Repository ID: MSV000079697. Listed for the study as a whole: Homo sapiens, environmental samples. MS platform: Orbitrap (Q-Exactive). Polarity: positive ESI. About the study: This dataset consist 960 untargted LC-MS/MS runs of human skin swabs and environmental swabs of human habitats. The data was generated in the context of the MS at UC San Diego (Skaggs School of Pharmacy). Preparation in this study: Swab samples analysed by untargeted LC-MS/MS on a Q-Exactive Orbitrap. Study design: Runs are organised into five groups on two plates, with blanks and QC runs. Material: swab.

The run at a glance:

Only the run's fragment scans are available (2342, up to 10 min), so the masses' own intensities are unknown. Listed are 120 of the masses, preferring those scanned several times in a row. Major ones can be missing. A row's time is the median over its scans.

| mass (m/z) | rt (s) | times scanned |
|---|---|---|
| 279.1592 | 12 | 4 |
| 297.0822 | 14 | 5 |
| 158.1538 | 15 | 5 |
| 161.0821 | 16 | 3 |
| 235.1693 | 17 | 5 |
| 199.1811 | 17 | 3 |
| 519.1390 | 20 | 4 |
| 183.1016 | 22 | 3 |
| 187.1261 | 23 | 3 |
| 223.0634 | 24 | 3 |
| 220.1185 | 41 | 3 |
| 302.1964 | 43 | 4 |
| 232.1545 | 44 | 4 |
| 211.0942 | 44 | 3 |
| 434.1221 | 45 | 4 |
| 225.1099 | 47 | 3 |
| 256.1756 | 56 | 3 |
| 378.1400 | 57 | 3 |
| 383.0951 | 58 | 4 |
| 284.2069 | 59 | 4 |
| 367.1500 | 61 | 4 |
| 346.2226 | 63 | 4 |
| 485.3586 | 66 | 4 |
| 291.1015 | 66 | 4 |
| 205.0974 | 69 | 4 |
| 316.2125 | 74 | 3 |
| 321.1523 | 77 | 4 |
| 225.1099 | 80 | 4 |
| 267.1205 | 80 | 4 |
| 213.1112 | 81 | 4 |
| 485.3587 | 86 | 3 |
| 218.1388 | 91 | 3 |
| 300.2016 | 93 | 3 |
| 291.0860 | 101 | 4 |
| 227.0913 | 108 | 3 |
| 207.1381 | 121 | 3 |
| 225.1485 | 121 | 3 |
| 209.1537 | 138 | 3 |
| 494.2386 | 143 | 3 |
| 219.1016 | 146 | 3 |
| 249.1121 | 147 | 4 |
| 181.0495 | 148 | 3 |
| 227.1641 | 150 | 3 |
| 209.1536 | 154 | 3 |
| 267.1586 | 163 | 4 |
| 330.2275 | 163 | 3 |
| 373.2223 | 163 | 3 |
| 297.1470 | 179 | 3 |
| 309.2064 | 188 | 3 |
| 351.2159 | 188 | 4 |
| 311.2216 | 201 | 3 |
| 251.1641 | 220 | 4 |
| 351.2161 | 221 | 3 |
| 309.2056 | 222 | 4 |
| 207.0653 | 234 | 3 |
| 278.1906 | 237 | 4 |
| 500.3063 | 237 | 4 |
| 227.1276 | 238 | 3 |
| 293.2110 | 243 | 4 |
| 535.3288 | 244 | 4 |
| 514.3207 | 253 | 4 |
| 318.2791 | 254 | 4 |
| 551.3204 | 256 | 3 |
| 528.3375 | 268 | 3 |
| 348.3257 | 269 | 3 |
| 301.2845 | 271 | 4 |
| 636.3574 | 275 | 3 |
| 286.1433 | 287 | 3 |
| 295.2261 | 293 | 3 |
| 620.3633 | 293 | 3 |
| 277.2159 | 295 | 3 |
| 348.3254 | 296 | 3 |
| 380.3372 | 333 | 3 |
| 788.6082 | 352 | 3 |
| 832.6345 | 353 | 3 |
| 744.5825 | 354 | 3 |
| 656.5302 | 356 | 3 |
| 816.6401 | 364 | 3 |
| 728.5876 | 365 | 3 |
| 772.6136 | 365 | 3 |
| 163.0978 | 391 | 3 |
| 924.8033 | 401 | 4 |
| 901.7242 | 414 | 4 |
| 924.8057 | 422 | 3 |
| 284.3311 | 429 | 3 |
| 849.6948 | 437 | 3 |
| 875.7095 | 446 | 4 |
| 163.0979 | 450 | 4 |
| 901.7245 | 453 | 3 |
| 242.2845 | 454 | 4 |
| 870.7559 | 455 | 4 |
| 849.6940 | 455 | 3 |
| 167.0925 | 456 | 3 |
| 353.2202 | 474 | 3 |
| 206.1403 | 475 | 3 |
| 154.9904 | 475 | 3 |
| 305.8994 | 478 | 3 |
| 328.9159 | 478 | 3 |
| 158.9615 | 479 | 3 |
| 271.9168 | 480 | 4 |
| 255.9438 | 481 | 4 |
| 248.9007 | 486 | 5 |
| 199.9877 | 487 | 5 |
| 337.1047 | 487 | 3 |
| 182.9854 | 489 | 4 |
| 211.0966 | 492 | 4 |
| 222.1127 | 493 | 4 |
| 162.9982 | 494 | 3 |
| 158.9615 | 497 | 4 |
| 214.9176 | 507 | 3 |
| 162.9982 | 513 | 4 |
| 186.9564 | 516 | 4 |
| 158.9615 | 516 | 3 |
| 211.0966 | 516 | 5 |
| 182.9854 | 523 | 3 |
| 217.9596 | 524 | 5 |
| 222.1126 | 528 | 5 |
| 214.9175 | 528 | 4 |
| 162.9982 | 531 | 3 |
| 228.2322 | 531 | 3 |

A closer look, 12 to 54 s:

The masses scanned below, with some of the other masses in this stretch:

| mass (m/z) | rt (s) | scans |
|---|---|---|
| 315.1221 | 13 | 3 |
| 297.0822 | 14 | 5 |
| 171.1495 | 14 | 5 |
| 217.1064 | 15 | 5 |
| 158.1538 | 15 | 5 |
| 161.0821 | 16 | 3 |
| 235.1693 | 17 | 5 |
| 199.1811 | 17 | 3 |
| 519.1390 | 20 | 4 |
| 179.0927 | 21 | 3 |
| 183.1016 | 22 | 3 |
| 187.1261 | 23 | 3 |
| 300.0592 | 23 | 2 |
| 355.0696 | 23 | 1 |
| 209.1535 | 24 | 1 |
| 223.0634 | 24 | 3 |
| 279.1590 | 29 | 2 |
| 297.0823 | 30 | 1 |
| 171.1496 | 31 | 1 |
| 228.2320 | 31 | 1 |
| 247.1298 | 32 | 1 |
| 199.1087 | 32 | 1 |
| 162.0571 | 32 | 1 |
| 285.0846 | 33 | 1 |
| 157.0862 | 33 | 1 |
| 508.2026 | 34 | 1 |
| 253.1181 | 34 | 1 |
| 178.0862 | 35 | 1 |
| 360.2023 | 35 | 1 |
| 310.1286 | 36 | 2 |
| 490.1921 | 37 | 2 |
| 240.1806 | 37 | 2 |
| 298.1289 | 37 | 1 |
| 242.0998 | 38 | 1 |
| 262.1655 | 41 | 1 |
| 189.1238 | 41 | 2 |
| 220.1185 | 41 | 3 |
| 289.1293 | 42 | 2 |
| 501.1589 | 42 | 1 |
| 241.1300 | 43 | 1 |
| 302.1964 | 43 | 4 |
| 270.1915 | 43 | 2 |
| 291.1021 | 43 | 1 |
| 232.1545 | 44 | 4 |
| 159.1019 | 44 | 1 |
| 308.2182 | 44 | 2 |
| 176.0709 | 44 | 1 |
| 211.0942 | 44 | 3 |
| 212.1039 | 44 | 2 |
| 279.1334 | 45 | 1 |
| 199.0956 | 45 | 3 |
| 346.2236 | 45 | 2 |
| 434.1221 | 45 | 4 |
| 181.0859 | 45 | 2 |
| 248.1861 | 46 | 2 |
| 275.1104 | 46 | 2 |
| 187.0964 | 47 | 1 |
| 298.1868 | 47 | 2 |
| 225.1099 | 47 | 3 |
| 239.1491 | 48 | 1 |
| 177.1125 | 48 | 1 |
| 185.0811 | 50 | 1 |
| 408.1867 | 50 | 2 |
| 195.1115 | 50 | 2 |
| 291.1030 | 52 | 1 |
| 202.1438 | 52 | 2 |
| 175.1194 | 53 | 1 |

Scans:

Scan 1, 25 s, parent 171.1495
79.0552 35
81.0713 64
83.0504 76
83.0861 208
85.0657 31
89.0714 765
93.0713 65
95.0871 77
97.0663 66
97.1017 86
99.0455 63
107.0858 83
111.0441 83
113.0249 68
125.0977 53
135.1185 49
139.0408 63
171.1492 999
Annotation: Ion C9H19N2O+, likely [M+H]+ of C9H18N2O; structure open. Confidence 0.89.
Annotated peaks:
  171.1492 precursor
  107.0858 C8H11+
  97.1017 C7H13+ (C2H6N2O lost)
  89.0714 C3H9N2O+ (C6H10 lost)
  85.0657 C5H9O+ (C4H10N2 lost)
  83.0861 C6H11+ (C3H8N2O lost)
  79.0552 C6H7+
Candidates for C9H18N2O [M+H]+, with the chance of each:
  3-Cyclohexyl-1,1-dimethylurea, CN(C)C(=O)NC1CCCCC1 25%
  1-Cyclohexyl-3-ethylurea, CCNC(=O)NC1CCCCC1 5%
  not listed 70%

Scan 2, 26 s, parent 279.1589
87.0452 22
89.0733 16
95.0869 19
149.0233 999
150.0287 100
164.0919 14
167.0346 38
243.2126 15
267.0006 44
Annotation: Tentatively MEHP, CCCCC(CC)COC(=O)c1ccccc1C(=O)O (C16H22O4, [M+H]+). Confidence 0.64. Likely class: Benzene and substituted derivatives.
Annotated peaks:
  149.0233 C8H5O3+ (C8H18O lost)
Candidates for C16H22O4 [M+H]+, with the chance of each:
  MEHP, CCCCC(CC)COC(=O)c1ccccc1C(=O)O 64%
  Octyl hydrogen phthalate, CCCCCCCCOC(=O)c1ccccc1C(=O)O 4%
  not listed 32%

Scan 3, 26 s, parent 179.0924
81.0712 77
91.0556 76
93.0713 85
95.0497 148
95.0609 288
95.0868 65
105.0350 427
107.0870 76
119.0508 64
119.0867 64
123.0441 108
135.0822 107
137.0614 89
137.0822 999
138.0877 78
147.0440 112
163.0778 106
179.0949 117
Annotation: Ion formula probably C8H11N4O+. This scan alone may not settle the call. Confidence 0.78.
Annotated peaks:
  179.0949 precursor
  137.0822 C6H9N4+ (C2H2O lost)
  95.0609 C5H7N2+ (C3H4N2O lost)
  95.0497 C6H7O+ (C2H4N4 lost)

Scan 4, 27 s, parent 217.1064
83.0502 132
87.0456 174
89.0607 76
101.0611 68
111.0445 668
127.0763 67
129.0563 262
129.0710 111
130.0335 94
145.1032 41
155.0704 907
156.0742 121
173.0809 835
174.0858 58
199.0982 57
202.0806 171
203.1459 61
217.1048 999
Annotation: Ranked ion formulas (unconfirmed): C10H17O5+ 0.82. If right, neutral C10H16O5, [M+H]+. Under C10H17O5+: assigned product ions: 173.0809 C8H13O4+, 155.0704 C8H11O3+, 127.0763 C7H11O2+, 111.0445 C6H7O2+, 89.0607 C4H9O2+, 83.0502 C5H7O+.

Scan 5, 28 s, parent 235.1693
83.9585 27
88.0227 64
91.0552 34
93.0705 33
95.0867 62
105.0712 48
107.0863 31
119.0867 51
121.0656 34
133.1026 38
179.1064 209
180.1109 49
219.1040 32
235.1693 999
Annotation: [M+H]+ of C15H22O2, probably 3,5-Ditert-butyl-4-hydroxybenzaldehyde, CC(C)(C)c1cc(C=O)cc(C(C)(C)C)c1O.

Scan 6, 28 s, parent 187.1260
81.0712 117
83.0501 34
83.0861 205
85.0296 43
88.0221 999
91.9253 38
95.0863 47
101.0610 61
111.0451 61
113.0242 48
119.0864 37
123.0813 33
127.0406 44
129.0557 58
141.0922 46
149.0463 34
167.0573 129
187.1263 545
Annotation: [M+H]+ of C9H18N2S, probably 3-cyclohexyl-1,1-dimethylthiourea, CN(C)C(=S)NC1CCCCC1. This scan alone may not settle the call. Confidence 0.71.
Annotated peaks:
  187.1263 precursor
  95.0863 C7H11+ (C2H8N2S lost)
  88.0221 C3H6NS+ (C6H13N lost)
  83.0861 C6H11+ from *C1CCCCC1
Candidates for C9H18N2S [M+H]+, with the chance of each:
  3-cyclohexyl-1,1-dimethylthiourea, CN(C)C(=S)NC1CCCCC1 71%
  not listed 29%

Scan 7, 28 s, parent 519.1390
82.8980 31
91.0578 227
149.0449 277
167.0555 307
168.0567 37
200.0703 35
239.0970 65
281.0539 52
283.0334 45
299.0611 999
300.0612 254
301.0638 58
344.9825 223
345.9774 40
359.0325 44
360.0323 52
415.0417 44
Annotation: Likely siloxane background ion. Confidence 0.95.

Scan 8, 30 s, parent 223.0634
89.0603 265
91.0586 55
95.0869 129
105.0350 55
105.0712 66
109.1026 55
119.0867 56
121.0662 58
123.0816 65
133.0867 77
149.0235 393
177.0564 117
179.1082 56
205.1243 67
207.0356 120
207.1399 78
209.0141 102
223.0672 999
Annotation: Likely inorganic or metal-containing ion. This scan alone may not settle the call. Confidence 0.78.

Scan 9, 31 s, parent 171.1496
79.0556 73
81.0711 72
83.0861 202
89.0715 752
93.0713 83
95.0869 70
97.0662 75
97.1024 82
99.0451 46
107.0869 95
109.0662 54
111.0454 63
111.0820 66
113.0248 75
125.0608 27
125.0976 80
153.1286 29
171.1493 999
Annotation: Ion C9H19N2O+, likely [M+H]+ of C9H18N2O; structure open. Confidence 0.88.
Annotated peaks:
  171.1493 precursor
  89.0715 C3H9N2O+ (C6H10 lost)
  83.0861 C6H11+ (C3H8N2O lost)
Candidates for C9H18N2O [M+H]+, with the chance of each:
  3-Cyclohexyl-1,1-dimethylurea, CN(C)C(=O)NC1CCCCC1 24%
  1-Cyclohexyl-3-ethylurea, CCNC(=O)NC1CCCCC1 5%
  not listed 71%

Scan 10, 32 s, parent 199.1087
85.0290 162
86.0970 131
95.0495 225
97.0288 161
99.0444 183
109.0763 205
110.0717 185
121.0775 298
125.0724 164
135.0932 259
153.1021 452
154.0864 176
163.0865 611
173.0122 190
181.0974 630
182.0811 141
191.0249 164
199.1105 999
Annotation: Mass differences fit H2O to 181.0974, CH3NO to 154.0864, CH2O2 + H2O to 135.0932. Ranked ion formulas (unconfirmed): C9H15N2O3+ 0.74. If right, neutral C9H14N2O3, [M+H]+. Under C9H15N2O3+: fragment formulas: 182.0811 C9H12NO3+, 181.0974 C9H13N2O2+, 163.0865 C9H11N2O+, 154.0864 C8H12NO2+, 153.1021 C8H13N2O+, 109.0763 C6H9N2+, 99.0444 C5H7O2+, 97.0288 C5H5O2+, 95.0495 C6H7O+, 86.0970 C5H12N+, 85.0290 C4H5O2+.

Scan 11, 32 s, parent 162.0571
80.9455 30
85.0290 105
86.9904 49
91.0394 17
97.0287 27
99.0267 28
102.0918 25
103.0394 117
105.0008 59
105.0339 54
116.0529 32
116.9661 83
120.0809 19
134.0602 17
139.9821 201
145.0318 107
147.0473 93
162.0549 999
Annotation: Mass differences fit NH3 to 145.0318, CH2O2 to 116.0529. By mass alone: 102.0918 C5H12NO+, 85.0290 C4H5O2+.

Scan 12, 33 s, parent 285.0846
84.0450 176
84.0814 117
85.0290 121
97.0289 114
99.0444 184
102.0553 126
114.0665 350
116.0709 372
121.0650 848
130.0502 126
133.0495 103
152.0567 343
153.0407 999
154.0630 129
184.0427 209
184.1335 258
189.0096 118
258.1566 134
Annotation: Composition C10H18KN2O5+; not identified further. Confidence 0.96. Likely class: Carboxylic acids and derivatives. This ion alone may not settle the call.
Annotated peaks:
  154.0630 C6H13KNO+ (C4H5NO4 lost)
  133.0495 C5H9O4+ (C5H9KN2O lost)
  130.0502 C5H8NO3+ (C5H10KNO2 lost)
  121.0650 C8H9O+
  116.0709 C5H10NO2+ (C5H8KNO3 lost)
  102.0553 C4H8NO2+ (C6H10KNO3 lost)
  99.0444 C5H7O2+ (C5H11KN2O3 lost)
  97.0289 C5H5O2+ (C5H13KN2O3 lost)
  85.0290 C4H5O2+
  84.0814 C5H10N+
  84.0450 C4H6NO+

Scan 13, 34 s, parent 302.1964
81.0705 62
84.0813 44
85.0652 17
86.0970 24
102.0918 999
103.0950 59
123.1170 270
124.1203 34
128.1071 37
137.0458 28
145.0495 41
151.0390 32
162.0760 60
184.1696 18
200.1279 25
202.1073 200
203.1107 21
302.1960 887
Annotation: [M+H]+ of C15H27NO5; a weak lead is CC1(C)CC(OC(=O)CCC(=O)O)CC(C)(C)N1CCO or something close to it. Confidence 0.51.
Annotated peaks:
  302.1960 precursor
  202.1073 C9H16NO4+ (C6H12O lost)
  162.0760 C6H12NO4+ (C9H16O lost)
  145.0495 C6H9O4+ (C9H19NO lost)
  123.1170 C9H15+ (C6H13NO5 lost)
  102.0918 C5H12NO+
  84.0813 C5H10N+
  81.0705 C6H9+

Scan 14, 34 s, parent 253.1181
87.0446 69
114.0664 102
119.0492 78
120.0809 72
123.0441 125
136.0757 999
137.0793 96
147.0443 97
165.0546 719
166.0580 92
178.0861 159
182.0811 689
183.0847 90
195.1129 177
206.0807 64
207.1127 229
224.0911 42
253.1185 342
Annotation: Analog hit: Gly-Tyr | NCC(=O)NC(Cc1ccc(O)cc1)C(=O)O | [M+H]+ | delta +14.0157 | +CH2. So [M+H]+ of C12H16N2O4. Reads as one more CH2 (methylated form or homolog). The scaffold is a hypothesis.
Annotated peaks:
  253.1185 precursor
  207.1127 C11H15N2O2+ (CH2O2 lost)
  182.0811 C9H12NO3+ (C3H5NO lost)
  165.0546 C9H9O3+ (C3H8N2O lost)
  147.0443 C9H7O2+ (C3H10N2O2 lost)
  136.0757 C8H10NO+ (C4H7NO3 lost)
  123.0441 C7H7O2+ (C5H10N2O2 lost)
  120.0809 C8H10N+ (C4H7NO4 lost)
  119.0492 C8H7O+ (C4H10N2O3 lost)

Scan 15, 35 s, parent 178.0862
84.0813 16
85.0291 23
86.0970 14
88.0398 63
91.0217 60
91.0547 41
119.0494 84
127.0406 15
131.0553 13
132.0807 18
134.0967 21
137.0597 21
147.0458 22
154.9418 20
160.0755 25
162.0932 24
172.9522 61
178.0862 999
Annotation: Composition C10H12NO2+; not identified further. Confidence 1.00.
Annotated peaks:
  178.0862 precursor
  160.0755 C10H10NO+ (H2O lost)
  137.0597 C8H9O2+ (C2H3N lost)
  134.0967 C9H12N+ (CO2 lost)
  132.0807 C9H10N+ (CH2O2 lost)
  119.0494 C8H7O+ (C2H5NO lost)
  91.0547 C7H7+ (C3H5NO2 lost)
  88.0398 C3H6NO2+ (C7H6 lost)
  85.0291 C4H5O2+ (C6H7N lost)

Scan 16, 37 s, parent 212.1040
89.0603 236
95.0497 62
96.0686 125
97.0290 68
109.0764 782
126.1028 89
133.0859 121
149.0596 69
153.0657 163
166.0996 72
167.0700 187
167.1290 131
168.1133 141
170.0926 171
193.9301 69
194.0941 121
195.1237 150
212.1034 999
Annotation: Ion formula probably C9H14N3O3+. Confidence 0.59.
Annotated peaks:
  212.1034 precursor
  170.0926 C7H12N3O2+ (C2H2O lost)
  168.1133 C8H14N3O+ (CO2 lost)
  153.0657 C7H9N2O2+ (C2H5NO lost)
  126.1028 C6H12N3+ (C3H2O3 lost)
  109.0764 C6H9N2+ (C3H5NO3 lost)
  97.0290 C5H5O2+ (C4H9N3O lost)
  95.0497 C6H7O+ (C3H7N3O2 lost)
  89.0603 C4H9O2+ (C5H5N3O lost)
Candidates for C9H13N3O3 [M+H]+, with the chance of each:
  N-Acetyl-3-methylhistidine, CC(=O)NC(Cc1cncn1C)C(=O)O 22%
  not listed 78%

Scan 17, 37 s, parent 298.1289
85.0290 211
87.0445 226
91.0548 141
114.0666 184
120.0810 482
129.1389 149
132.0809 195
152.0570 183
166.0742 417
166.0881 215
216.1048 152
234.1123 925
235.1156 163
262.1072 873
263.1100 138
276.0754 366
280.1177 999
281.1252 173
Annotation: Ion C14H20NO6+, likely [M+H]+ of C14H19NO6; structure open. Confidence 0.95. Likely class: Carboxylic acids and derivatives.
Annotated peaks:
  281.1252 C14H19NO5+•
  280.1177 C14H18NO5+ (H2O lost)
  262.1072 C14H16NO4+ (2 H2O lost)
  234.1123 C13H16NO3+ (CH2O2 + H2O lost)
  132.0809 C9H10N+ (C5H10O6 lost)
  120.0810 C8H10N+ (C6H10O6 lost)
  91.0548 C7H7+
  87.0445 C4H7O2+
  85.0290 C4H5O2+
Candidates for C14H19NO6 [M+H]+, with the chance of each:
  O=C(O)C(Cc1ccccc1)NCC(=O)C(O)C(O)CO 9%
  O=C(O)C(Cc1ccccc1)NCC1(O)OCC(O)C1O 6%
  not listed 85%

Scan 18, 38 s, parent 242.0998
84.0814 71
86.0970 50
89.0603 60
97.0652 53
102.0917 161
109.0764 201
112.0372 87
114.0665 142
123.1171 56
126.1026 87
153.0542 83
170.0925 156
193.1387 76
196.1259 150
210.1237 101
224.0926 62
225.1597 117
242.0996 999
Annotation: Composition C9H17NNaO5+; not identified further. This ion alone may not settle the call.

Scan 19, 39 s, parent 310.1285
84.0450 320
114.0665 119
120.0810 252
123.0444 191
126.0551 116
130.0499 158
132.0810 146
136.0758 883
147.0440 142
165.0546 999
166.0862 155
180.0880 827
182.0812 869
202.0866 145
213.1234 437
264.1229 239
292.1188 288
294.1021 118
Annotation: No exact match. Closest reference: alpha-Glutamyl-Tyrosine, NC(CCC(=O)O)C(O)=NC(Cc1ccc(O)cc1)C(=O)O ([M+H]+ 311.1238), shifted by -0.9952 (+CH -N). That gives C15H19NO6 ([M+H]+). The formula is firmer than the structure.
Annotated peaks:
  292.1188 C15H18NO5+ (H2O lost)
  202.0866 C12H12NO2+ (C3H8O4 lost)
  182.0812 C9H12NO3+ (C6H8O3 lost)
  166.0862 C9H12NO2+ (C6H8O4 lost)
  165.0546 C9H9O3+ (C6H11NO3 lost)
  147.0440 C9H7O2+ (C6H13NO4 lost)
  136.0758 C8H10NO+ (C7H10O5 lost)
  130.0499 C5H8NO3+ (C10H12O3 lost)
  123.0444 C7H7O2+ (C8H13NO4 lost)
  120.0810 C8H10N+ (C7H10O6 lost)
  84.0450 C4H6NO+

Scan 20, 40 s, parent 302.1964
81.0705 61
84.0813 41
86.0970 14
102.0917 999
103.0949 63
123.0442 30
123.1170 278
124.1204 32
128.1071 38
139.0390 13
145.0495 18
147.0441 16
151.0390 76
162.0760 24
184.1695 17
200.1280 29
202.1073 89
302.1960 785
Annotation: Tentatively CC1(C)CC(OC(=O)CCC(=O)O)CC(C)(C)N1CCO (C15H27NO5, [M+H]+). Confidence 0.64.
Annotated peaks:
  302.1960 precursor
  202.1073 C9H16NO4+ (C6H12O lost)
  151.0390 C8H7O3+
  123.1170 C9H15+ (C6H13NO5 lost)
  102.0917 C5H12NO+
  84.0813 C5H10N+
  81.0705 C6H9+
Candidates for C15H27NO5 [M+H]+, with the chance of each:
  CC1(C)CC(OC(=O)CCC(=O)O)CC(C)(C)N1CCO 64%
  CC1(C)CC(O)CC(C)(C)N1CCOC(=O)CCC(=O)O 5%
  CCON1C(C)(C)CC(OC(=O)CCC(=O)O)CC1(C)C 4%
  CC(O)N1C(C)(C)CC(OC(=O)CCC(=O)O)CC1(C)C 3%
  not listed 24%

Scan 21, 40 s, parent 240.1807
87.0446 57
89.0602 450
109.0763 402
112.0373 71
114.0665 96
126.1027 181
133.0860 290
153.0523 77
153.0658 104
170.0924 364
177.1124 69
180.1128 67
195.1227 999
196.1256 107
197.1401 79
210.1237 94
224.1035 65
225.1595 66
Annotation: [M+NH4]+ of C10H22O5, probably 3,6,9,12-Tetraoxatetradecan-1-ol, CCOCCOCCOCCOCCO. Confidence 0.72. Likely class: Organooxygen compounds. This scan alone may not settle the call.
Annotated peaks:
  195.1227 C8H19O5+ (C2H7N lost)
  177.1124 C8H17O4+
  89.0602 C4H9O2+
  87.0446 C4H7O2+
Candidates for C10H22O5 [M+NH4]+, with the chance of each:
  3,6,9,12-Tetraoxatetradecan-1-ol, CCOCCOCCOCCOCCO 72%
  not listed 28%

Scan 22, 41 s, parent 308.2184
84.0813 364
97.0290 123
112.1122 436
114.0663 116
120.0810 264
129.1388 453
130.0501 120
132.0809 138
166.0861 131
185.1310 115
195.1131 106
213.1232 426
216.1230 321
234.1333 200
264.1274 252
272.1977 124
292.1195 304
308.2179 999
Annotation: Ion formula probably C13H30N3O5+. The call may need more than this one scan. Confidence 0.59.
Annotated peaks:
  308.2179 precursor
  272.1977 C13H26N3O3+ (2 H2O lost)
  234.1333 C10H20NO5+ (C3H10N2 lost)
  216.1230 C10H18NO4+
  213.1232 C10H17N2O3+
  195.1131 C10H15N2O2+
  166.0861 C9H12NO2+
  132.0809 C9H10N+
  130.0501 C5H8NO3+
  129.1388 C7H17N2+ (C6H13NO5 lost)
  120.0810 C8H10N+
  114.0663 C4H8N3O+
  112.1122 C7H14N+ (C6H16N2O5 lost)
  97.0290 C5H5O2+
  84.0813 C5H10N+

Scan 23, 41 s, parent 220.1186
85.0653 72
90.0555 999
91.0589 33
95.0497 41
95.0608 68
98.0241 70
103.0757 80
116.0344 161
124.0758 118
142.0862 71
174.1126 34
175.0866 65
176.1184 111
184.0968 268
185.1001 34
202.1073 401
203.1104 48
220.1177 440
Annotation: Level 2: pantothenic acid | C9H17NO5 | [M+H]+ | CC(C)(CO)C(O)C(=O)NCCC(=O)O. (Organic oxygen compounds > Organooxygen compounds).
Annotated peaks:
  220.1177 precursor
  202.1073 C9H16NO4+ (H2O lost)
  184.0968 C9H14NO3+ (2 H2O lost)
  174.1126 C8H16NO3+ (CH2O2 lost)
  142.0862 C7H12NO2+ (C2H6O3 lost)
  124.0758 C7H10NO+
  116.0344 C4H6NO3+ from *C(=O)NCCC(=O)O
  103.0757 C5H11O2+ from *C(O)C(C)(C)CO
  98.0241 C4H4NO2+
  95.0497 C6H7O+
  90.0555 C3H8NO2+ (C6H10O3 lost)
  85.0653 C5H9O+ (C4H9NO4 lost)

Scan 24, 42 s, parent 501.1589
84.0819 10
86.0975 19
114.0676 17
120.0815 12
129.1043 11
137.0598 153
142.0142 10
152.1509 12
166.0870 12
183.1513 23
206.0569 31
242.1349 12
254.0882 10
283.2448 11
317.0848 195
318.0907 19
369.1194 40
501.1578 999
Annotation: Ion C20H30NaO13+, likely [M+Na]+ of C20H30O13; structure open. Confidence 0.93.
Annotated peaks:
  501.1578 precursor
  369.1194 C17H21O9+
  317.0848 C11H18NaO9+ (C9H12O4 lost)
  206.0569 C11H10O4+•
  137.0598 C8H9O2+

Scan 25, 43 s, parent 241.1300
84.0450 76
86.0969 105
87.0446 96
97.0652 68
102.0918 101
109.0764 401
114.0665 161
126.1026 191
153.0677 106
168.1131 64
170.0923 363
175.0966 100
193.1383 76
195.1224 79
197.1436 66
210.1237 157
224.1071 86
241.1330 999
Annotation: Ranked ion formulas (unconfirmed): C10H17N4O3+ 0.87. If right, neutral C10H16N4O3, [M+H]+. Under C10H17N4O3+: assigned product ions: 170.0923 C7H12N3O2+, 168.1131 C8H14N3O+, 126.1026 C6H12N3+, 114.0665 C4H8N3O+, 109.0764 C6H9N2+, 102.0918 C5H12NO+, 97.0652 C6H9O+, 87.0446 C4H7O2+, 86.0969 C5H12N+, 84.0450 C4H6NO+. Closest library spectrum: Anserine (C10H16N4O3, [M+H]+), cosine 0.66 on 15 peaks; too weak to name it.

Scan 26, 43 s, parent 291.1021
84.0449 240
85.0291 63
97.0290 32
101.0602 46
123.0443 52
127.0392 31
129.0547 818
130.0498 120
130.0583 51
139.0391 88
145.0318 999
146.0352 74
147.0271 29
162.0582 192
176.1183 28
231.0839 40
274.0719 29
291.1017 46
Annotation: By mass alone: 130.0498 C5H8NO3+, 123.0443 C7H7O2+, 85.0291 C4H5O2+, 84.0449 C4H6NO+. Often a marker: 84.0449 (glutamate or glutamine fragment); isomers are possible. Ranked ion formulas (unconfirmed): C11H19N2O5S+ 0.12. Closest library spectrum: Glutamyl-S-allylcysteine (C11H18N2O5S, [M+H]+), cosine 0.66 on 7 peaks; too weak to name it.

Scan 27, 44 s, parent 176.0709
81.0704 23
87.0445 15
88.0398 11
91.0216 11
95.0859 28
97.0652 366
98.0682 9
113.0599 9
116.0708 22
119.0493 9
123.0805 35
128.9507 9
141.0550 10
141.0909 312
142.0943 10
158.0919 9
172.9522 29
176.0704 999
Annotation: By mass alone: 97.0652 C6H9O+, 81.0704 C6H9+.

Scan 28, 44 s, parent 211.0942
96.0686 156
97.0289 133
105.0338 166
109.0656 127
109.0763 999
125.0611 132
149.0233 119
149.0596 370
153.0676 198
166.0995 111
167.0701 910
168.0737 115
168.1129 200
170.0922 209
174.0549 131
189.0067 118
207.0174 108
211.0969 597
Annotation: By mass alone: 170.0922 C7H12N3O2+, 109.0763 C6H9N2+.

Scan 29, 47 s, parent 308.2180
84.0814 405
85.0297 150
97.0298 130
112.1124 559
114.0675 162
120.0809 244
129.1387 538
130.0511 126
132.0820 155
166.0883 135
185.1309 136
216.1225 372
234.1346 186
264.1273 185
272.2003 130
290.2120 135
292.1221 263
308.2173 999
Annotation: By mass alone: 129.1387 C7H17N2+, 112.1124 C7H14N+, 84.0814 C5H10N+. Often a marker: 84.0814 (lysine or pipecolate immonium); isomers are possible.

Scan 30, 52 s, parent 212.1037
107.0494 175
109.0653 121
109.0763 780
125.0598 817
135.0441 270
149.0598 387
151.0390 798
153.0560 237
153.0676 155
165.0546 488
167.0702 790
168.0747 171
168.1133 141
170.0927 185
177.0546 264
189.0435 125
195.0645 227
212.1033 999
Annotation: Ion formula probably C9H14N3O3+. The call may need more than this one scan. Confidence 0.72.
Annotated peaks:
  212.1033 precursor
  170.0927 C7H12N3O2+ (C2H2O lost)
  168.1133 C8H14N3O+ (CO2 lost)
  151.0390 C8H7O3+ (CH7N3 lost)
  135.0441 C8H7O2+ (CH7N3O lost)
  125.0598 C7H9O2+ (C2H5N3O lost)
  109.0763 C6H9N2+ (C3H5NO3 lost)
  109.0653 C7H9O+ (C2H5N3O2 lost)
  107.0494 C7H7O+ (C2H7N3O2 lost)

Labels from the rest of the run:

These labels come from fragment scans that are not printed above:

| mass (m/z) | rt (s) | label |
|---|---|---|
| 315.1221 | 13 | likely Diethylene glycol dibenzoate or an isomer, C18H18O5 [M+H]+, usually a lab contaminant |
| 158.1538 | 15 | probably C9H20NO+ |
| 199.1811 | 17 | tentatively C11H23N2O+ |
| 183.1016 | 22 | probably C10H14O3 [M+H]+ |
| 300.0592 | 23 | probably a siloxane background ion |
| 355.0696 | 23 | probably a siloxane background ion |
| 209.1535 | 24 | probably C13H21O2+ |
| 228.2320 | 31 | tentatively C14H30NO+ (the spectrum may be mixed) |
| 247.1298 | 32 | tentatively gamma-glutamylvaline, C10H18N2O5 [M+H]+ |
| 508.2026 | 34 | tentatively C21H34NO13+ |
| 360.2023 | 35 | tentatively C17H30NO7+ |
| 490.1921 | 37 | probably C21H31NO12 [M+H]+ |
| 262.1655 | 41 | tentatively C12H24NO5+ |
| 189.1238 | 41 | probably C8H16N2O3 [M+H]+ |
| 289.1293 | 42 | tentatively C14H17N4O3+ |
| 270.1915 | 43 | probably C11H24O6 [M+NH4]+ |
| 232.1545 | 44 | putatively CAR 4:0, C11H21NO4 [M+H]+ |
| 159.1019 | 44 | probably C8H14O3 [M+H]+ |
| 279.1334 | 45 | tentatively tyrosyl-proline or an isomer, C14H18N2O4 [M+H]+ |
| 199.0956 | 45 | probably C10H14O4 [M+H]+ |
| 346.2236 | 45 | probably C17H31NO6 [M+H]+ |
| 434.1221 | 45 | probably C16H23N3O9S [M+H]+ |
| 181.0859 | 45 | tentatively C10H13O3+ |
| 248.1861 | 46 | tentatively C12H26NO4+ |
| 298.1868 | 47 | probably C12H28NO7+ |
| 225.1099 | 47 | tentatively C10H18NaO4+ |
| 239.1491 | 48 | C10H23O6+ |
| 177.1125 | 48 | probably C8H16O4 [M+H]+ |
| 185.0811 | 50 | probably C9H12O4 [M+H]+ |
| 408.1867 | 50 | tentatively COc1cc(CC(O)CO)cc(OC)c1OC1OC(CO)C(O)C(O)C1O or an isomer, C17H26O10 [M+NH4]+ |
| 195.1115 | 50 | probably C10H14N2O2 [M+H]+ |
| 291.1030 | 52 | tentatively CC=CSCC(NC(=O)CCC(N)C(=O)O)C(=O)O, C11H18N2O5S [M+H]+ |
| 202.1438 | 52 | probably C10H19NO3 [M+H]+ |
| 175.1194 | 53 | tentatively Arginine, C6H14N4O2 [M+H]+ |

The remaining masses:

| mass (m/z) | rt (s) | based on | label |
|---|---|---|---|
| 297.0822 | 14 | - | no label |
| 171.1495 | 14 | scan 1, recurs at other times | probably C9H18N2O [M+H]+ (perhaps background, or a peak's tail) |
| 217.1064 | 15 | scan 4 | no label |
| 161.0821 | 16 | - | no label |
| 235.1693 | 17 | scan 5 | likely 3,5-Ditert-butyl-4-hydroxybenzaldehyde, C15H22O2 [M+H]+, usually a lab contaminant |
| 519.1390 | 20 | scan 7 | probably a siloxane background ion |
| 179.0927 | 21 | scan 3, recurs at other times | tentatively C8H11N4O+ (perhaps background, or a peak's tail) |
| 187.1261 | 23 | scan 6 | likely 3-cyclohexyl-1,1-dimethylthiourea, C9H18N2S [M+H]+ |
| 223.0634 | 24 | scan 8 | probably an inorganic or metal-containing ion |
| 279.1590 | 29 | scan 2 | tentatively MEHP, C16H22O4 [M+H]+, usually a lab contaminant |
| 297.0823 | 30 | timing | probably [M+2Na-H]+ of the molecule that gives 253.1181 (C12H16N2O4) |
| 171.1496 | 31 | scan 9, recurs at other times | probably C9H18N2O [M+H]+ (perhaps background, or a peak's tail) |
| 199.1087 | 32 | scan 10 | no label |
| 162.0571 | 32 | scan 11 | no label |
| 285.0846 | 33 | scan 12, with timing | probably [M+K]+ of the molecule that gives 247.1298 (tentatively gamma-glutamylvaline) |
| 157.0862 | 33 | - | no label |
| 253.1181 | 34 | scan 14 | probably C12H16N2O4 [M+H]+ |
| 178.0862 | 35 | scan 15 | C10H12NO2+ |
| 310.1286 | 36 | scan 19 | probably C15H19NO6 [M+H]+ |
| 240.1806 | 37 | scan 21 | likely 3,6,9,12-Tetraoxatetradecan-1-ol, C10H22O5 [M+NH4]+, usually a lab contaminant |
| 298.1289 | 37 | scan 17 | probably C14H19NO6 [M+H]+ |
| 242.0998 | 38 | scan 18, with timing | probably [M+Na]+ of the molecule that gives 220.1185 (putatively pantothenic acid) |
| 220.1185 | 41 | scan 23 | putatively pantothenic acid, C9H17NO5 [M+H]+ |
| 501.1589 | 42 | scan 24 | probably C20H30O13 [M+Na]+ |
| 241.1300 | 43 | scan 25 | no label |
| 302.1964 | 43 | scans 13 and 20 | tentatively CC1(C)CC(OC(=O)CCC(=O)O)CC(C)(C)N1CCO or an isomer, C15H27NO5 [M+H]+, usually a lab contaminant |
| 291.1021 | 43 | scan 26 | no label |
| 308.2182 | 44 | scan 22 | tentatively C13H30N3O5+ |
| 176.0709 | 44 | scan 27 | no label |
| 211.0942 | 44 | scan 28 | no label |
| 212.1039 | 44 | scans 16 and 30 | tentatively C9H14N3O3+ |
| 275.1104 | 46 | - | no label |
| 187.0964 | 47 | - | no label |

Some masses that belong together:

- At 32 s, 2 masses probably come from one molecule, tentatively gamma-glutamylvaline (C10H18N2O5): 247.1298 [M+H]+ and 285.0846 [M+K]+.
- At 34 s, 2 masses probably come from one molecule, C12H16N2O4: 253.1181 [M+H]+ and 297.0823 [M+2Na-H]+.
- At 41 s, 2 masses probably come from one molecule, putatively pantothenic acid (C9H17NO5): 220.1185 [M+H]+ and 242.0998 [M+Na]+.